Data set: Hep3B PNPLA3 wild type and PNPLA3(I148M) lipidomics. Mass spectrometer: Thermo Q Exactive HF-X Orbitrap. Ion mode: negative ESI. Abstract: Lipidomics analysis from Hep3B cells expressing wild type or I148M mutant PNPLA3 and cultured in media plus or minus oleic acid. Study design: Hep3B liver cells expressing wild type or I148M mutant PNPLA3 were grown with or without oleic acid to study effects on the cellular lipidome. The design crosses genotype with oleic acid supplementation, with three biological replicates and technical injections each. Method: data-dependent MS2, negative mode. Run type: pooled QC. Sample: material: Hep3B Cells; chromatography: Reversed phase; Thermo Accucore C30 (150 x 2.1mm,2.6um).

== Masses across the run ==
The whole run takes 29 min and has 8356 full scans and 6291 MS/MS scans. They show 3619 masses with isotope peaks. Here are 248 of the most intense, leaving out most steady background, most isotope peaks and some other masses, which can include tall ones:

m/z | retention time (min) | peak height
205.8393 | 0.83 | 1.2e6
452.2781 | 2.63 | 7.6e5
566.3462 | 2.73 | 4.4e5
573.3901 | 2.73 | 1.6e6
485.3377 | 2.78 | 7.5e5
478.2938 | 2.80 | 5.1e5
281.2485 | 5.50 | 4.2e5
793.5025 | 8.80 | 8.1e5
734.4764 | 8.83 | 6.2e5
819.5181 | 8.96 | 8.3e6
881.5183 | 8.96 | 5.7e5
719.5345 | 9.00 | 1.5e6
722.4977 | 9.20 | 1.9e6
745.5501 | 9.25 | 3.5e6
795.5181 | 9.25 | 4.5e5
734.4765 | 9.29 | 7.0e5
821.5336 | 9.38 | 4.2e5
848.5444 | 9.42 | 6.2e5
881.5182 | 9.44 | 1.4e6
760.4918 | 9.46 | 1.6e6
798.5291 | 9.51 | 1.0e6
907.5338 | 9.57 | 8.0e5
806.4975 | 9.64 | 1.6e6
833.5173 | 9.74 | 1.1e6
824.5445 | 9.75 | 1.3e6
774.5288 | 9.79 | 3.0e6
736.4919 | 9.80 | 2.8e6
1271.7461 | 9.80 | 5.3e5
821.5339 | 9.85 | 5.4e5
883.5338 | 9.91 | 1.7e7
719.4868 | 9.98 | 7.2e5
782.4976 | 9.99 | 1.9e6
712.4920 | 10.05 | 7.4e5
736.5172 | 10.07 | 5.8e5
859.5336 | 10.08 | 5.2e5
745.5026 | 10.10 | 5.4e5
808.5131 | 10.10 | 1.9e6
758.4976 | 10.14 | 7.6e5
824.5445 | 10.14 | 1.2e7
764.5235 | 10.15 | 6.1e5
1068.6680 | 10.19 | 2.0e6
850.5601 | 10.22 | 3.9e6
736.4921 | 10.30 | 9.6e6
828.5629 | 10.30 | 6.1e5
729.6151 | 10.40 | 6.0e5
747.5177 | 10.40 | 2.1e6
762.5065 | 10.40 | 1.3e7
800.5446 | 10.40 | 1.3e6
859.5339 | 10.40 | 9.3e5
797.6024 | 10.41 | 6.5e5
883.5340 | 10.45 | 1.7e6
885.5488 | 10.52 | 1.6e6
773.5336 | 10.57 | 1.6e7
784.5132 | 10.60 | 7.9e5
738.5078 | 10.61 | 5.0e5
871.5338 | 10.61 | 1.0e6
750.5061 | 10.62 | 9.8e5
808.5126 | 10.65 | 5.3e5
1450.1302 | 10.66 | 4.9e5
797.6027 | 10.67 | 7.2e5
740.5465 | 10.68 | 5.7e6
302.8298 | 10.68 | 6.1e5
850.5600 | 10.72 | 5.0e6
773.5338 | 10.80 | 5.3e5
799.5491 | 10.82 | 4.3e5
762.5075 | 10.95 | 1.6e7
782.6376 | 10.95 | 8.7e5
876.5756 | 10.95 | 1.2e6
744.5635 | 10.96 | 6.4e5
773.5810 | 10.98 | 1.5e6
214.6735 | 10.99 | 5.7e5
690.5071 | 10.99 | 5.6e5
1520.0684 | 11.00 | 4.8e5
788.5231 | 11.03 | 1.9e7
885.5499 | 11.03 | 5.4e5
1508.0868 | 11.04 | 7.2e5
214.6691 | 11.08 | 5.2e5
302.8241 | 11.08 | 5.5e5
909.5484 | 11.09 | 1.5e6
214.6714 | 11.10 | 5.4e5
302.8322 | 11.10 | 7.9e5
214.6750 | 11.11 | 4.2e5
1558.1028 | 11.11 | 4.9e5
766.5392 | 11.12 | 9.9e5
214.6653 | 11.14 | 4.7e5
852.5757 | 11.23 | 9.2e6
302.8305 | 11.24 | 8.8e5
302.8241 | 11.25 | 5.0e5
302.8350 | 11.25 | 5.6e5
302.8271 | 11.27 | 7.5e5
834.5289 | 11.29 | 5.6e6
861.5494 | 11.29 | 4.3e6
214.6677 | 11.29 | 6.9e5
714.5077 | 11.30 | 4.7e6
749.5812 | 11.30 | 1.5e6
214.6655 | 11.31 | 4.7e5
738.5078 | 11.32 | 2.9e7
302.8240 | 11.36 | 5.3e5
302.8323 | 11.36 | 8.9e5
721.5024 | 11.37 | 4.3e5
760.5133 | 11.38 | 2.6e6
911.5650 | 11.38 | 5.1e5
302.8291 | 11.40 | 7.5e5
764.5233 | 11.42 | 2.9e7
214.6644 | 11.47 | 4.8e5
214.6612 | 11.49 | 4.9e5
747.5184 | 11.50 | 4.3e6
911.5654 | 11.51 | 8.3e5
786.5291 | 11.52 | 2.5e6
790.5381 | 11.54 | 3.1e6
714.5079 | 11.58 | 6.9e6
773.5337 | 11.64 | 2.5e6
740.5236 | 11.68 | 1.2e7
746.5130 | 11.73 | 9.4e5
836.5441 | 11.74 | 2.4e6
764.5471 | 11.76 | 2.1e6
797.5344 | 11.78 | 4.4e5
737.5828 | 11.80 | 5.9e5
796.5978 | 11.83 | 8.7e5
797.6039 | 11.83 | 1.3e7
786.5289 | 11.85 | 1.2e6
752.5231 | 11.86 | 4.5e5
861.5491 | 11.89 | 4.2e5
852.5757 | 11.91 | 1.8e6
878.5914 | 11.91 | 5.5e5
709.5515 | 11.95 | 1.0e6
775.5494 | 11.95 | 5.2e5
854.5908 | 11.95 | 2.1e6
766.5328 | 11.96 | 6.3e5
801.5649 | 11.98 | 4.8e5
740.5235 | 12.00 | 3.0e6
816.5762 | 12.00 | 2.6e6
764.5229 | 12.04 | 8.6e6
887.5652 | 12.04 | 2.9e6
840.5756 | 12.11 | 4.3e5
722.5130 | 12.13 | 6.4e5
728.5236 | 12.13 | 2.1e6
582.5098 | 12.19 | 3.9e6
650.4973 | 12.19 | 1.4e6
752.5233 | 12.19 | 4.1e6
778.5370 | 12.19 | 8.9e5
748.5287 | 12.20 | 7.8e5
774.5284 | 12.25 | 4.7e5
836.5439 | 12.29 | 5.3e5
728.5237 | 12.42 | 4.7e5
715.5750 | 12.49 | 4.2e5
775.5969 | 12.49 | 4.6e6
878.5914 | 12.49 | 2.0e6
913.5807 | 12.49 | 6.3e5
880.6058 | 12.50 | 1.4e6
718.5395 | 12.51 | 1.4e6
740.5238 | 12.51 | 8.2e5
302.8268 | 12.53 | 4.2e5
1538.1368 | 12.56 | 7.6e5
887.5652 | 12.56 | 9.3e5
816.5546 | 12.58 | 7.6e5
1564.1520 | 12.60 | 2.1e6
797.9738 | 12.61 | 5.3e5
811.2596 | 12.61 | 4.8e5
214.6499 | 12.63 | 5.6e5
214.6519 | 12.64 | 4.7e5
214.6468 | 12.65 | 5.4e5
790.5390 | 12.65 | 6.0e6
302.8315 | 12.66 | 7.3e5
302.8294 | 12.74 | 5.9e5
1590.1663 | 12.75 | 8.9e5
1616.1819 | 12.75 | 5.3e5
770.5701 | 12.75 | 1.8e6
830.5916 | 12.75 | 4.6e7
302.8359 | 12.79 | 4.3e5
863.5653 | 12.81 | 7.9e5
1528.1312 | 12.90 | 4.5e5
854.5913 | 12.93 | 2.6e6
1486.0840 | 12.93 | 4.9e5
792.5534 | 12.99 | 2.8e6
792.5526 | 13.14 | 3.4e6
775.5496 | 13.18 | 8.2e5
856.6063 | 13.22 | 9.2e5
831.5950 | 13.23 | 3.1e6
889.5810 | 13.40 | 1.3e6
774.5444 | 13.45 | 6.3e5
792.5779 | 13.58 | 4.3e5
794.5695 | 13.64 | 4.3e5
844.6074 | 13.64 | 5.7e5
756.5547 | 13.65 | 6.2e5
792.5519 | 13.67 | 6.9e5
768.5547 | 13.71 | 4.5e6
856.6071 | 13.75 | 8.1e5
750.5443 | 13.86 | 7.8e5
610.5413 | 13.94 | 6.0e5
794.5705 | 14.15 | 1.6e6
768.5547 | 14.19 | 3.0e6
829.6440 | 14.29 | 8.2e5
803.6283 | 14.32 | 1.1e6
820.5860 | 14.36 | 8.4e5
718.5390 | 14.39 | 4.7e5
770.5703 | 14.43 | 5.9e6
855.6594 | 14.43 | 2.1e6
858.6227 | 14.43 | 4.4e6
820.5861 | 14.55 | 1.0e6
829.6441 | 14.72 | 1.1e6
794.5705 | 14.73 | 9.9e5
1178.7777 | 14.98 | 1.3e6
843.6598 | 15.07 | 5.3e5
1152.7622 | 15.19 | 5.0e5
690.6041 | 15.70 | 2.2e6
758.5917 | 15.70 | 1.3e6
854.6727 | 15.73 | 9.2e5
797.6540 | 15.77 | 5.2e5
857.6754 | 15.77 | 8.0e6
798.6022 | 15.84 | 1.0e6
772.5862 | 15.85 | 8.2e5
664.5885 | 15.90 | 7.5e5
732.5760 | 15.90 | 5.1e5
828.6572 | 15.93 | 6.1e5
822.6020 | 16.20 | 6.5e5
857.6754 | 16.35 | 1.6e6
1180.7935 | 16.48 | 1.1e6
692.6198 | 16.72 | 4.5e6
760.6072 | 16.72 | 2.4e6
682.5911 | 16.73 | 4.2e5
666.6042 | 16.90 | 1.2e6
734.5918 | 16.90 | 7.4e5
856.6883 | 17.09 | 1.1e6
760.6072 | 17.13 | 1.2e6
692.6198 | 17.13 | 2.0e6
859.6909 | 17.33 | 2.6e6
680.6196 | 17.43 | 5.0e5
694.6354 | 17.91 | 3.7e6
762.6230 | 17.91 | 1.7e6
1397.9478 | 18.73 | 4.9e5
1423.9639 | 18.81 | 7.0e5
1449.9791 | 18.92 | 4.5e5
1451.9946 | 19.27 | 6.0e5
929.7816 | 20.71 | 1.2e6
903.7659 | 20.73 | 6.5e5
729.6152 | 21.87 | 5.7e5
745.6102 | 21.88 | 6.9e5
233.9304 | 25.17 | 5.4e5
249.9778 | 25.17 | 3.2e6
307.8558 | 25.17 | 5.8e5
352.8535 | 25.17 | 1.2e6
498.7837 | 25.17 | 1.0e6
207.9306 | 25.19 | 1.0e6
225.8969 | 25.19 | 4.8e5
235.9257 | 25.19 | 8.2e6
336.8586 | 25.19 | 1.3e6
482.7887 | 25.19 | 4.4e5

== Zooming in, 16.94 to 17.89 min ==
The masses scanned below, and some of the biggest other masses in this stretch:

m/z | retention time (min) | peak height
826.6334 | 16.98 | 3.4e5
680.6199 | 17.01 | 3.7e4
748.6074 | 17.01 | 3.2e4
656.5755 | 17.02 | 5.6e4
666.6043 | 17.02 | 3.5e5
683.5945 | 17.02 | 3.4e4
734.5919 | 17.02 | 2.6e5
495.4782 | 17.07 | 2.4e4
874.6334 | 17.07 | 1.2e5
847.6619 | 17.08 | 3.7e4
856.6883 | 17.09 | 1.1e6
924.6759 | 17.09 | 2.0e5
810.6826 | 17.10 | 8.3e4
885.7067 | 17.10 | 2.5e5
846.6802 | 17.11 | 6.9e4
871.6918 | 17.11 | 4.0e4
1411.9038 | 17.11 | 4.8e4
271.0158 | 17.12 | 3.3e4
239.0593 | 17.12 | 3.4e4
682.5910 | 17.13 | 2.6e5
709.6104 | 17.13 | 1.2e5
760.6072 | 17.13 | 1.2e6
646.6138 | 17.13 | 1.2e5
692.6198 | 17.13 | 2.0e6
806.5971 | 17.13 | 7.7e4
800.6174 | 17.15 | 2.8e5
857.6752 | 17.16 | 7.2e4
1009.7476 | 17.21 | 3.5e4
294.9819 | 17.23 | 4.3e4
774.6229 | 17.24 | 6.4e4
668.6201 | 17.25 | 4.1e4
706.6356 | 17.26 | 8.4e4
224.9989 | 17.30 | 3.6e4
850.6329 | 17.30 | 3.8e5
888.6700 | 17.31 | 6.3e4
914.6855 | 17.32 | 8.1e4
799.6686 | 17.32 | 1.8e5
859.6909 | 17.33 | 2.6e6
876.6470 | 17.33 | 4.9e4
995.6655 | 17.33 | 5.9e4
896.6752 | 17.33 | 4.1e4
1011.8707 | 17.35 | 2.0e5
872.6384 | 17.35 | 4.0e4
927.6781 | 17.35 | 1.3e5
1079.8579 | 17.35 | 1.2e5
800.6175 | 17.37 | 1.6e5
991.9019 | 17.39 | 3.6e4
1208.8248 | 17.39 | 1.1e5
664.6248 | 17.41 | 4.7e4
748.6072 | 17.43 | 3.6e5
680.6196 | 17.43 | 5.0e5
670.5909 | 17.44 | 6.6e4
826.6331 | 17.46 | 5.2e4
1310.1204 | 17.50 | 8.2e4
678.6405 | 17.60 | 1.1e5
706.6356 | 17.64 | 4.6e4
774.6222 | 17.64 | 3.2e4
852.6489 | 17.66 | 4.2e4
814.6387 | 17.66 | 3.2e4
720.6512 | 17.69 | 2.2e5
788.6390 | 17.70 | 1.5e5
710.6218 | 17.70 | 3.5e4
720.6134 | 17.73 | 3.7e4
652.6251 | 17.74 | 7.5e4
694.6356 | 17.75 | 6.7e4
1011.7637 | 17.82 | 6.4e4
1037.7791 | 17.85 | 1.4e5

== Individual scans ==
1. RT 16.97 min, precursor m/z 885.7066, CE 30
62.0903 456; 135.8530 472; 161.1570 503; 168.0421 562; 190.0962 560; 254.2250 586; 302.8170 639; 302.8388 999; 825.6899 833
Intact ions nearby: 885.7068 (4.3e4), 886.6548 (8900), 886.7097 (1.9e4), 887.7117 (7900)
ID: Best ion formula, uncertain: C50H98N2O8P-. Much of the strong signal is not assigned to this ion.

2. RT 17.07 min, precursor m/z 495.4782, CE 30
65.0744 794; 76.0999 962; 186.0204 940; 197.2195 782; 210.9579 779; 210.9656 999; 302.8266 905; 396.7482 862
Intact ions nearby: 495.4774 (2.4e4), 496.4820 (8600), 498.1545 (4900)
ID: Best ion formula, uncertain: C32H63O3-. Much of the strong signal is not assigned to this ion.

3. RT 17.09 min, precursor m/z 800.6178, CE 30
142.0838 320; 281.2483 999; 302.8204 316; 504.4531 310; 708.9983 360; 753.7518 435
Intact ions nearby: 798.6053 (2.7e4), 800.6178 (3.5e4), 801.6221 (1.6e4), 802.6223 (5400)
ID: A weak lead: PE 40:1, C45H88NO8P, [M-H]-. Much of the strong signal is not assigned to this ion.

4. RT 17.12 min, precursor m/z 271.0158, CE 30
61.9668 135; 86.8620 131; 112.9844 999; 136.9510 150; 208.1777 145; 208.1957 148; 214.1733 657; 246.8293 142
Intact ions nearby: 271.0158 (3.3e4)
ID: Reads as inorganic or metal-containing ion. Estimated probability 0.65.

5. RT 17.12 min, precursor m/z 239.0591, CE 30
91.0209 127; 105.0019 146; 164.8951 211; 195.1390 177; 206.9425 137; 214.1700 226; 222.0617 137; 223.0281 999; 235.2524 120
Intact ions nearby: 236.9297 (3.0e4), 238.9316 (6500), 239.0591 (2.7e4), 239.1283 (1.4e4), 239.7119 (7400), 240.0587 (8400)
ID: Formula candidates: C8H15O6S- 0.08. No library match.

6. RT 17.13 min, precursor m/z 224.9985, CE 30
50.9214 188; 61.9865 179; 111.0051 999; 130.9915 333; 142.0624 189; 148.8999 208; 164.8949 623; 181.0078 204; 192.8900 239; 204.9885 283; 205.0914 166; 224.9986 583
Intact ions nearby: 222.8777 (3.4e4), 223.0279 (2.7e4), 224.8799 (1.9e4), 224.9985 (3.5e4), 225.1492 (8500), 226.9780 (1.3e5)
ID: Precursor loses CO2 to 181.0078. No confident formula. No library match.

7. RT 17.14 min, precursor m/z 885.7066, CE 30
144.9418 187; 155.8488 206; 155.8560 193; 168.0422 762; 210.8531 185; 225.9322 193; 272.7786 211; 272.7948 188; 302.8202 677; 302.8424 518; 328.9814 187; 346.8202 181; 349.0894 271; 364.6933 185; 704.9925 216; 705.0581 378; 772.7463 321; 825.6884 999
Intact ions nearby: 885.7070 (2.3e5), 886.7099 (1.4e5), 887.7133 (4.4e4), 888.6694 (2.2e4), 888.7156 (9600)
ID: SM 44:2;O2, C49H97N2O6P, [M+HCOO]-; sphingomyelin by its class-specific fragments. Only the total of carbons and double bonds is known.
Assigned peaks: 168.0422 = C4H11NO4P-

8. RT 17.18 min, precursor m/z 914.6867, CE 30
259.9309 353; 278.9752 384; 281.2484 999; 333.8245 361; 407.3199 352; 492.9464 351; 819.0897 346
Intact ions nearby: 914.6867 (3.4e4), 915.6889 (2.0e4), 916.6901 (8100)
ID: Best ion formula, uncertain: C51H97NO10P-. This scan alone may not settle the call. Much of the strong signal is not assigned to this ion.

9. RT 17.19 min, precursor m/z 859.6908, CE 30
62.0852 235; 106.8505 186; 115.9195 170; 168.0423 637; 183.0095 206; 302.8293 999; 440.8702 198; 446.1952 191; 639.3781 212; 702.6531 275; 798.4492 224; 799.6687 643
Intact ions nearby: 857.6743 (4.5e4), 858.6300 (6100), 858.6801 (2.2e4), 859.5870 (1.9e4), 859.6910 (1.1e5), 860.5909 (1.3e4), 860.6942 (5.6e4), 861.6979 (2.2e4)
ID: sphingomyelin; SM 42:1;O2; C47H95N2O6P; [M+HCOO]-. Sum composition; the individual chains are not resolved.
Assigned peaks: 168.0423 = C4H11NO4P-; 702.6531 = C42H89NO4P- (loss of C6H7NO4); 799.6687 = C46H92N2O6P- (loss of C2H4O2)

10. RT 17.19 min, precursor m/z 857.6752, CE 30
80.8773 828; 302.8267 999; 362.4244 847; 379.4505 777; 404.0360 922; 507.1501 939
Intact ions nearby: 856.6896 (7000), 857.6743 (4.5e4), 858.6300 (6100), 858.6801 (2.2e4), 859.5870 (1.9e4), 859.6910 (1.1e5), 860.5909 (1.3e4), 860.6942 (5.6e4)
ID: Best ion formula, uncertain: C48H94N2O8P-. Much of the strong signal is not assigned to this ion.

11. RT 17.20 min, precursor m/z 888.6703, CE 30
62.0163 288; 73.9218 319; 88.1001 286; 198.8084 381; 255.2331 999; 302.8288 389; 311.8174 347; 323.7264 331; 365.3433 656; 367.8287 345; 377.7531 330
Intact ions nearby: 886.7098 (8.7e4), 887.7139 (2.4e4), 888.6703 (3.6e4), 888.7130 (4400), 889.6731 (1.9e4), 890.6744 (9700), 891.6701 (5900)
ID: A weak lead: PC 40:1, C48H94NO8P, [M+HCOO]-. Much of the strong signal is not assigned to this ion.

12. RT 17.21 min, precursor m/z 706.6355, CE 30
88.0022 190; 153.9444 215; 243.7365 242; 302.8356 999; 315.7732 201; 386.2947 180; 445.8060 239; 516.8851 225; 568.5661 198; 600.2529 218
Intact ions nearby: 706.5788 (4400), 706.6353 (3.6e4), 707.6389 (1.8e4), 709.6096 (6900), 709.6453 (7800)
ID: Best ion formula, uncertain: C44H84NO5-. Much of the strong signal is not assigned to this ion.

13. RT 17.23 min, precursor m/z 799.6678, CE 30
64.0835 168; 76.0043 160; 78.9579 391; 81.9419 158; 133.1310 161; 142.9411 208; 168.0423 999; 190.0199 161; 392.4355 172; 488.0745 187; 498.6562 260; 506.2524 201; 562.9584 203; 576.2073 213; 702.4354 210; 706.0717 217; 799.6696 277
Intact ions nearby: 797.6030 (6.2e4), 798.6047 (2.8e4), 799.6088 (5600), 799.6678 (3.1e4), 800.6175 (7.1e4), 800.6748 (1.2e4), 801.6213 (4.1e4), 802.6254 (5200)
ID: Comes out with scan 9, which has this ion among its fragments, so it may be a piece formed before the scan. From this scan alone: Best ion formula, uncertain: C46H92N2O6P-. Another ion of the same compound would help confirm this.

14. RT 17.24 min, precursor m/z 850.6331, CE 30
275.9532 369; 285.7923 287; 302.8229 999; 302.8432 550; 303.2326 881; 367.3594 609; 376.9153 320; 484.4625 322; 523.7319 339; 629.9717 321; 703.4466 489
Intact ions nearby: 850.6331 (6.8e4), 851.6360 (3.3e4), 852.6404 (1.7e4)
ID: Best ion formula, uncertain: C49H89NO8P-. Much of the strong signal is not assigned to this ion.

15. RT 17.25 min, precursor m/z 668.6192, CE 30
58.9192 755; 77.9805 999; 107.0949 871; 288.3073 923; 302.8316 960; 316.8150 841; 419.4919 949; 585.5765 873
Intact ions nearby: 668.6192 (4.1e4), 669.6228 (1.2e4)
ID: Reads as inorganic or metal-containing ion. Estimated probability 0.65.

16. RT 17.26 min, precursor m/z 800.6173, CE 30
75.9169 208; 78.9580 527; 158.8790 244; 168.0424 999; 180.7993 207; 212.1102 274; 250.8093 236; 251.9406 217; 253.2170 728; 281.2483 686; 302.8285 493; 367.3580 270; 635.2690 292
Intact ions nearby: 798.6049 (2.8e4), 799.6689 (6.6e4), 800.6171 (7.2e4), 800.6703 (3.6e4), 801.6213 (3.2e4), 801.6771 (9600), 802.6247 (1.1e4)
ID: A weak lead: PE 40:1, C45H88NO8P, [M-H]-. Estimated probability 0.51.
Assigned peaks: 78.9580 = O3P-; 168.0424 = C4H11NO4P-; 253.2170 = C16H29O2-; 281.2483 = C18H33O2-; 367.3580 = C24H47O2-

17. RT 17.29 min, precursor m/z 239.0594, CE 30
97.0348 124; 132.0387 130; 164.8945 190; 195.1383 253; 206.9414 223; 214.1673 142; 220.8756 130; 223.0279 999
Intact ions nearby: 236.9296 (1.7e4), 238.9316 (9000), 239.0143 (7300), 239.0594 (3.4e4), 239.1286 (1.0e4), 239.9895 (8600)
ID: Formula candidates: C8H15O6S- 0.08. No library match.

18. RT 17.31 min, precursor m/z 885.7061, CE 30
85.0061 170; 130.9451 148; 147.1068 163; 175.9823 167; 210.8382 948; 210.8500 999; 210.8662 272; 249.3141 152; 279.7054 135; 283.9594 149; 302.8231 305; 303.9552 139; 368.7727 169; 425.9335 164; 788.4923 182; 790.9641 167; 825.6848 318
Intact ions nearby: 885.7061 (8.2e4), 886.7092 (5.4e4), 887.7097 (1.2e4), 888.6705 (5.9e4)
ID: Best ion formula, uncertain: C50H98N2O8P-. Much of the strong signal is not assigned to this ion.

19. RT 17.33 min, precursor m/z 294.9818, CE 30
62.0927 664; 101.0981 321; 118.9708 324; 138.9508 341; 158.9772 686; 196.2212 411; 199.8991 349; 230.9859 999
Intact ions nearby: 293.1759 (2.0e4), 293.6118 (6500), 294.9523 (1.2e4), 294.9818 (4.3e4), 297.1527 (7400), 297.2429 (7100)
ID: Reads as inorganic or metal-containing ion. Estimated probability 0.65.

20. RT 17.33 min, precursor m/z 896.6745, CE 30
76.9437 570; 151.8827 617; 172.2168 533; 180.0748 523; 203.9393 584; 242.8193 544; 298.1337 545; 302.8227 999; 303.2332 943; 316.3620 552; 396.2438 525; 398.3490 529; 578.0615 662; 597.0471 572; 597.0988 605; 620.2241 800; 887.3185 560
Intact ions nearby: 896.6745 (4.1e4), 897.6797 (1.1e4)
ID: Best ion formula, uncertain: C51H95NO9P-. Another ion of the same compound would help confirm this. Much of the strong signal is not assigned to this ion.

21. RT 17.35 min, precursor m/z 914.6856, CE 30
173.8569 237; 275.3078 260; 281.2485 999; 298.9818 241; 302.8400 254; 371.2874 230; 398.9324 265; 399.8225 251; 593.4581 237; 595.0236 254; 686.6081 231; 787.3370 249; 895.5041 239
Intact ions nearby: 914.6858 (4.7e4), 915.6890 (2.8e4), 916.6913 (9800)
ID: Likely the lipid PC 42:2 (C50H96NO8P, [M+HCOO]-). Much of the strong signal is not assigned to this ion.

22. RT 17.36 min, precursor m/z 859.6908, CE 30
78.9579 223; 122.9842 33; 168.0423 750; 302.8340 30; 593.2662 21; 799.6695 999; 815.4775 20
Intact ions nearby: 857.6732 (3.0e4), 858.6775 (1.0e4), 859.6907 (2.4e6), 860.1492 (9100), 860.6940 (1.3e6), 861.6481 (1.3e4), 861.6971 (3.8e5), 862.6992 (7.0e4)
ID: SM 42:1;O2, C47H95N2O6P, [M+HCOO]-; sphingomyelin by its class-specific fragments.
Assigned peaks: 168.0423 = C4H11NO4P-; 799.6695 = C46H92N2O6P- (loss of C2H4O2)

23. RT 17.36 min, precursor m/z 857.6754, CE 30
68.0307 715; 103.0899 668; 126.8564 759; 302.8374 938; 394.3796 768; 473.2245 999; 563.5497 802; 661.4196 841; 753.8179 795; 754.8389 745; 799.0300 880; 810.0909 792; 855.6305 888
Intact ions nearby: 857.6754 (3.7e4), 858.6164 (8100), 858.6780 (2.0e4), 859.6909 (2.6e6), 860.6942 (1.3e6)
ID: Best ion formula, uncertain: C48H94N2O8P-. Much of the strong signal is not assigned to this ion.

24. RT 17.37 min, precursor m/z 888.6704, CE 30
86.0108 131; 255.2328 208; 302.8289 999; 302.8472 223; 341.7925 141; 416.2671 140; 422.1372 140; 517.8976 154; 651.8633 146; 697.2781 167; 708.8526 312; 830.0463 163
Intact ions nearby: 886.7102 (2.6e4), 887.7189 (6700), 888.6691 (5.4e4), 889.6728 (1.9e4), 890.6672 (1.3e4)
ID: Best ion formula, uncertain: C49H95NO10P-. This scan alone may not settle the call. Much of the strong signal is not assigned to this ion.

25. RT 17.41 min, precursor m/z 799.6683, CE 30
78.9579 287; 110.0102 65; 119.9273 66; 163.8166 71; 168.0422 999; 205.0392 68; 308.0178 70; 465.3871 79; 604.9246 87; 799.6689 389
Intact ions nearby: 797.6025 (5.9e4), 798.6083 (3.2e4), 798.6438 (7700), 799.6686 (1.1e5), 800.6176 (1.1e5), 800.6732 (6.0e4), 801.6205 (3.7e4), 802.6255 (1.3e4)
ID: This mass peaks at the same time as that of scan 9, whose fragments include this mass, so it may be a piece broken off in the ion source. Without that clue: The ion is C46H92N2O6P-. Another ion of the same compound would help confirm this. Estimated probability 0.96.
Assigned peaks: 168.0422 = C4H11NO4P-; 799.6689 = C46H92N2O6P- precursor

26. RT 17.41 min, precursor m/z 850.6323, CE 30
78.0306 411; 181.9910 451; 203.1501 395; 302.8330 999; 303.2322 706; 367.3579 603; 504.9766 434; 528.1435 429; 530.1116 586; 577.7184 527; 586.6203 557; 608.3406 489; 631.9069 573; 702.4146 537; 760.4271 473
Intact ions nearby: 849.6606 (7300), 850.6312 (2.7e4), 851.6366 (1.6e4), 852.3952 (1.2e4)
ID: Best ion formula, uncertain: C49H89NO8P-. This scan alone may not settle the call. Much of the strong signal is not assigned to this ion.

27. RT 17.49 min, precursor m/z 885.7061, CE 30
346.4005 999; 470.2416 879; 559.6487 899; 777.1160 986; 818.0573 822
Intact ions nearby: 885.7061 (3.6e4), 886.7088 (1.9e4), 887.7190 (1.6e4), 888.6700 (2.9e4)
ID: Best ion formula, uncertain: C50H98N2O8P-. Much of the strong signal is not assigned to this ion.

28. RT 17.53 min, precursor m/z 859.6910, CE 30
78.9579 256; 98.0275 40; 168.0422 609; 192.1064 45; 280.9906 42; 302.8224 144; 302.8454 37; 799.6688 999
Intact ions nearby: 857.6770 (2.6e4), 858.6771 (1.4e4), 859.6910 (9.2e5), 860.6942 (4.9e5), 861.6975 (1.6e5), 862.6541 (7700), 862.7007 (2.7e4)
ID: SM 42:1;O2, C47H95N2O6P, [M+HCOO]-; sphingomyelin by its class-specific fragments. Sum composition; the individual chains are not resolved.
Assigned peaks: 168.0422 = C4H11NO4P-; 799.6688 = C46H92N2O6P- (loss of C2H4O2)

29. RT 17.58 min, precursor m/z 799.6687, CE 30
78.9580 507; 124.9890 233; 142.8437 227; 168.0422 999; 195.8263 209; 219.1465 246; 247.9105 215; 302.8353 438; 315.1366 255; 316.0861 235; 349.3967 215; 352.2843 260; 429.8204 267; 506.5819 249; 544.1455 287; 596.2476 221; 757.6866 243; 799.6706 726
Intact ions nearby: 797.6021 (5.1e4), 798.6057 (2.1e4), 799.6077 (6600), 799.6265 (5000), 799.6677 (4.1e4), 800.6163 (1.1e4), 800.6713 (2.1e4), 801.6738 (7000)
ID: This mass peaks at the same time as that of scan 9, whose fragments include this mass, so it may be a piece broken off in the ion source. Without that clue: Best ion formula, uncertain: C46H92N2O6P-. Another ion of the same compound would help confirm this.

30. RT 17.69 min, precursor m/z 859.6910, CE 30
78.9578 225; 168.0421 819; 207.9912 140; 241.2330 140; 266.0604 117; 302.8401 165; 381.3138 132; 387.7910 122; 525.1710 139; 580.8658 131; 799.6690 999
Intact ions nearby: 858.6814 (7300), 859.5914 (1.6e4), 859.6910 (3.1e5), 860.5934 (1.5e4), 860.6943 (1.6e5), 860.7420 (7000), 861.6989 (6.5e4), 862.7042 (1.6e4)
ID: sphingomyelin; SM 42:1;O2; C47H95N2O6P; [M+HCOO]-.
Assigned peaks: 168.0421 = C4H11NO4P-; 381.3138 = C20H46O4P-; 799.6690 = C46H92N2O6P- (loss of C2H4O2)

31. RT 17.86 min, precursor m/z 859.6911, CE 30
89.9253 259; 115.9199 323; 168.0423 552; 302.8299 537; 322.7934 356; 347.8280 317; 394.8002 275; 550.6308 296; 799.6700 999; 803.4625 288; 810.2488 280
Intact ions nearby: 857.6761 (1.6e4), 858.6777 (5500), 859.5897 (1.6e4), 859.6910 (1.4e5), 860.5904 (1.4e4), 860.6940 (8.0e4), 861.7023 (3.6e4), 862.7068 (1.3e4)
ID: Lipid: SM 42:1;O2 (C47H95N2O6P, [M+HCOO]-).
Assigned peaks: 168.0423 = C4H11NO4P-; 799.6700 = C46H92N2O6P- (loss of C2H4O2)

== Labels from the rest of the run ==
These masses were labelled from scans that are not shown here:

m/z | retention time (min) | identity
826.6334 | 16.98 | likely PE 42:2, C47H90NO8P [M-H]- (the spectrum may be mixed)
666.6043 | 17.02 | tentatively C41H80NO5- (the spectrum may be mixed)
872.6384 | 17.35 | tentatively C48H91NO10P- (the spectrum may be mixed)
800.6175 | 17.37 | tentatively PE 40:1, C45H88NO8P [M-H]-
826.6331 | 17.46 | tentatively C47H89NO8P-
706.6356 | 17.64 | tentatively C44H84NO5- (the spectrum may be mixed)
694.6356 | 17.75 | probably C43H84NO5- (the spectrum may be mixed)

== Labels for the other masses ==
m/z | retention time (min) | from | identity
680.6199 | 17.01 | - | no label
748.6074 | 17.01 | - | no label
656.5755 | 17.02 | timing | probably [M+Cl]- of the molecule that gives 666.6043 (tentatively C40H79NO3)
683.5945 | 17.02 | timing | probably [M+NO3]- of the molecule that gives 666.6043 (tentatively C40H79NO3)
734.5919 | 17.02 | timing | probably [M+HCOO+HCOONa]- of the molecule that gives 666.6043 (tentatively C40H79NO3)
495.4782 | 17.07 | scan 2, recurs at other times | tentatively C32H63O3- (the spectrum may be mixed) (perhaps background, or a peak's tail)
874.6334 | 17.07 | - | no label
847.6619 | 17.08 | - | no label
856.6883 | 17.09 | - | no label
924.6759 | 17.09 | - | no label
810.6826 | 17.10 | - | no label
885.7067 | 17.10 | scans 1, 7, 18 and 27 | SM 44:2;O2, C49H97N2O6P [M+HCOO]-
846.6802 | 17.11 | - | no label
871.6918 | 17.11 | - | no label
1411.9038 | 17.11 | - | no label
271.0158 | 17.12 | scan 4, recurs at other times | probably an inorganic or metal-containing ion (perhaps background, or a peak's tail)
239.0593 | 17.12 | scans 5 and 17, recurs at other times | no label (perhaps background, or a peak's tail)
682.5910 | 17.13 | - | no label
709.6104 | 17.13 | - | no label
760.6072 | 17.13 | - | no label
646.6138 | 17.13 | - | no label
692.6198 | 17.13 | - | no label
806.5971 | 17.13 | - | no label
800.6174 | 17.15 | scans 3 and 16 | tentatively PE 40:1, C45H88NO8P [M-H]- (the spectrum may be mixed)
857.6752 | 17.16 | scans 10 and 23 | tentatively C48H94N2O8P- (the spectrum may be mixed)
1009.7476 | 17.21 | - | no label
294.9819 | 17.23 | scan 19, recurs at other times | probably an inorganic or metal-containing ion (perhaps background, or a peak's tail)
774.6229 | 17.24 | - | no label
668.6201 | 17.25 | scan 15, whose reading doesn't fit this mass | no label
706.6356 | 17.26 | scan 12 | tentatively C44H84NO5- (the spectrum may be mixed)
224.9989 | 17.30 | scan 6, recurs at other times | no label (perhaps background, or a peak's tail)
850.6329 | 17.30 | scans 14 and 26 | tentatively C49H89NO8P- (the spectrum may be mixed)
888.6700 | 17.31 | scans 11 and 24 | tentatively PC 40:1, C48H94NO8P [M+HCOO]- (the spectrum may be mixed)
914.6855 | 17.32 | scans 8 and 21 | likely PC 42:2, C50H96NO8P [M+HCOO]- (the spectrum may be mixed)
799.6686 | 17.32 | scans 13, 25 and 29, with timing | C46H92N2O6P-, probably an in-source fragment of the molecule that gives 859.6909 (SM 42:1;O2)
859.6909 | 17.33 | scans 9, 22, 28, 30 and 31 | SM 42:1;O2, C47H95N2O6P [M+HCOO]-
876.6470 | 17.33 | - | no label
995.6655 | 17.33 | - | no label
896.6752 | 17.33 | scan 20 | tentatively C51H95NO9P- (the spectrum may be mixed)
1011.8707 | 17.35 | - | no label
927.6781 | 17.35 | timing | probably [M+HCOO+HCOONa]- of the molecule that gives 859.6909 (SM 42:1;O2)
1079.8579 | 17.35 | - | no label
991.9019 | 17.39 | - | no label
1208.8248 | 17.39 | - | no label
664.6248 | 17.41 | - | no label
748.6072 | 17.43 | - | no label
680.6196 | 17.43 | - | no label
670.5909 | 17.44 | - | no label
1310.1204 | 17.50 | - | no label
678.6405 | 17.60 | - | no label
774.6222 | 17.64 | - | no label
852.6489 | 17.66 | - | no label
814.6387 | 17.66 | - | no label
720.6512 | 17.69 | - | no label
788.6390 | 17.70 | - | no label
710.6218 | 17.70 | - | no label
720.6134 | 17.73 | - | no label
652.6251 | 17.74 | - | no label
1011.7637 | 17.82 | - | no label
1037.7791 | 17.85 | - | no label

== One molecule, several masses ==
- At 17.02 min, 4 masses probably come from one molecule, C40H79NO3: 666.6043 [M+HCOO]-, 656.5755 [M+Cl]-, 683.5945 [M+NO3]- and 734.5919 [M+HCOO+HCOONa]-.
- At 17.33 min, 3 masses probably come from one molecule, SM 42:1;O2 (C47H95N2O6P): 859.6909 [M+HCOO]-, 927.6781 [M+HCOO+HCOONa]- and 799.6686 fragment.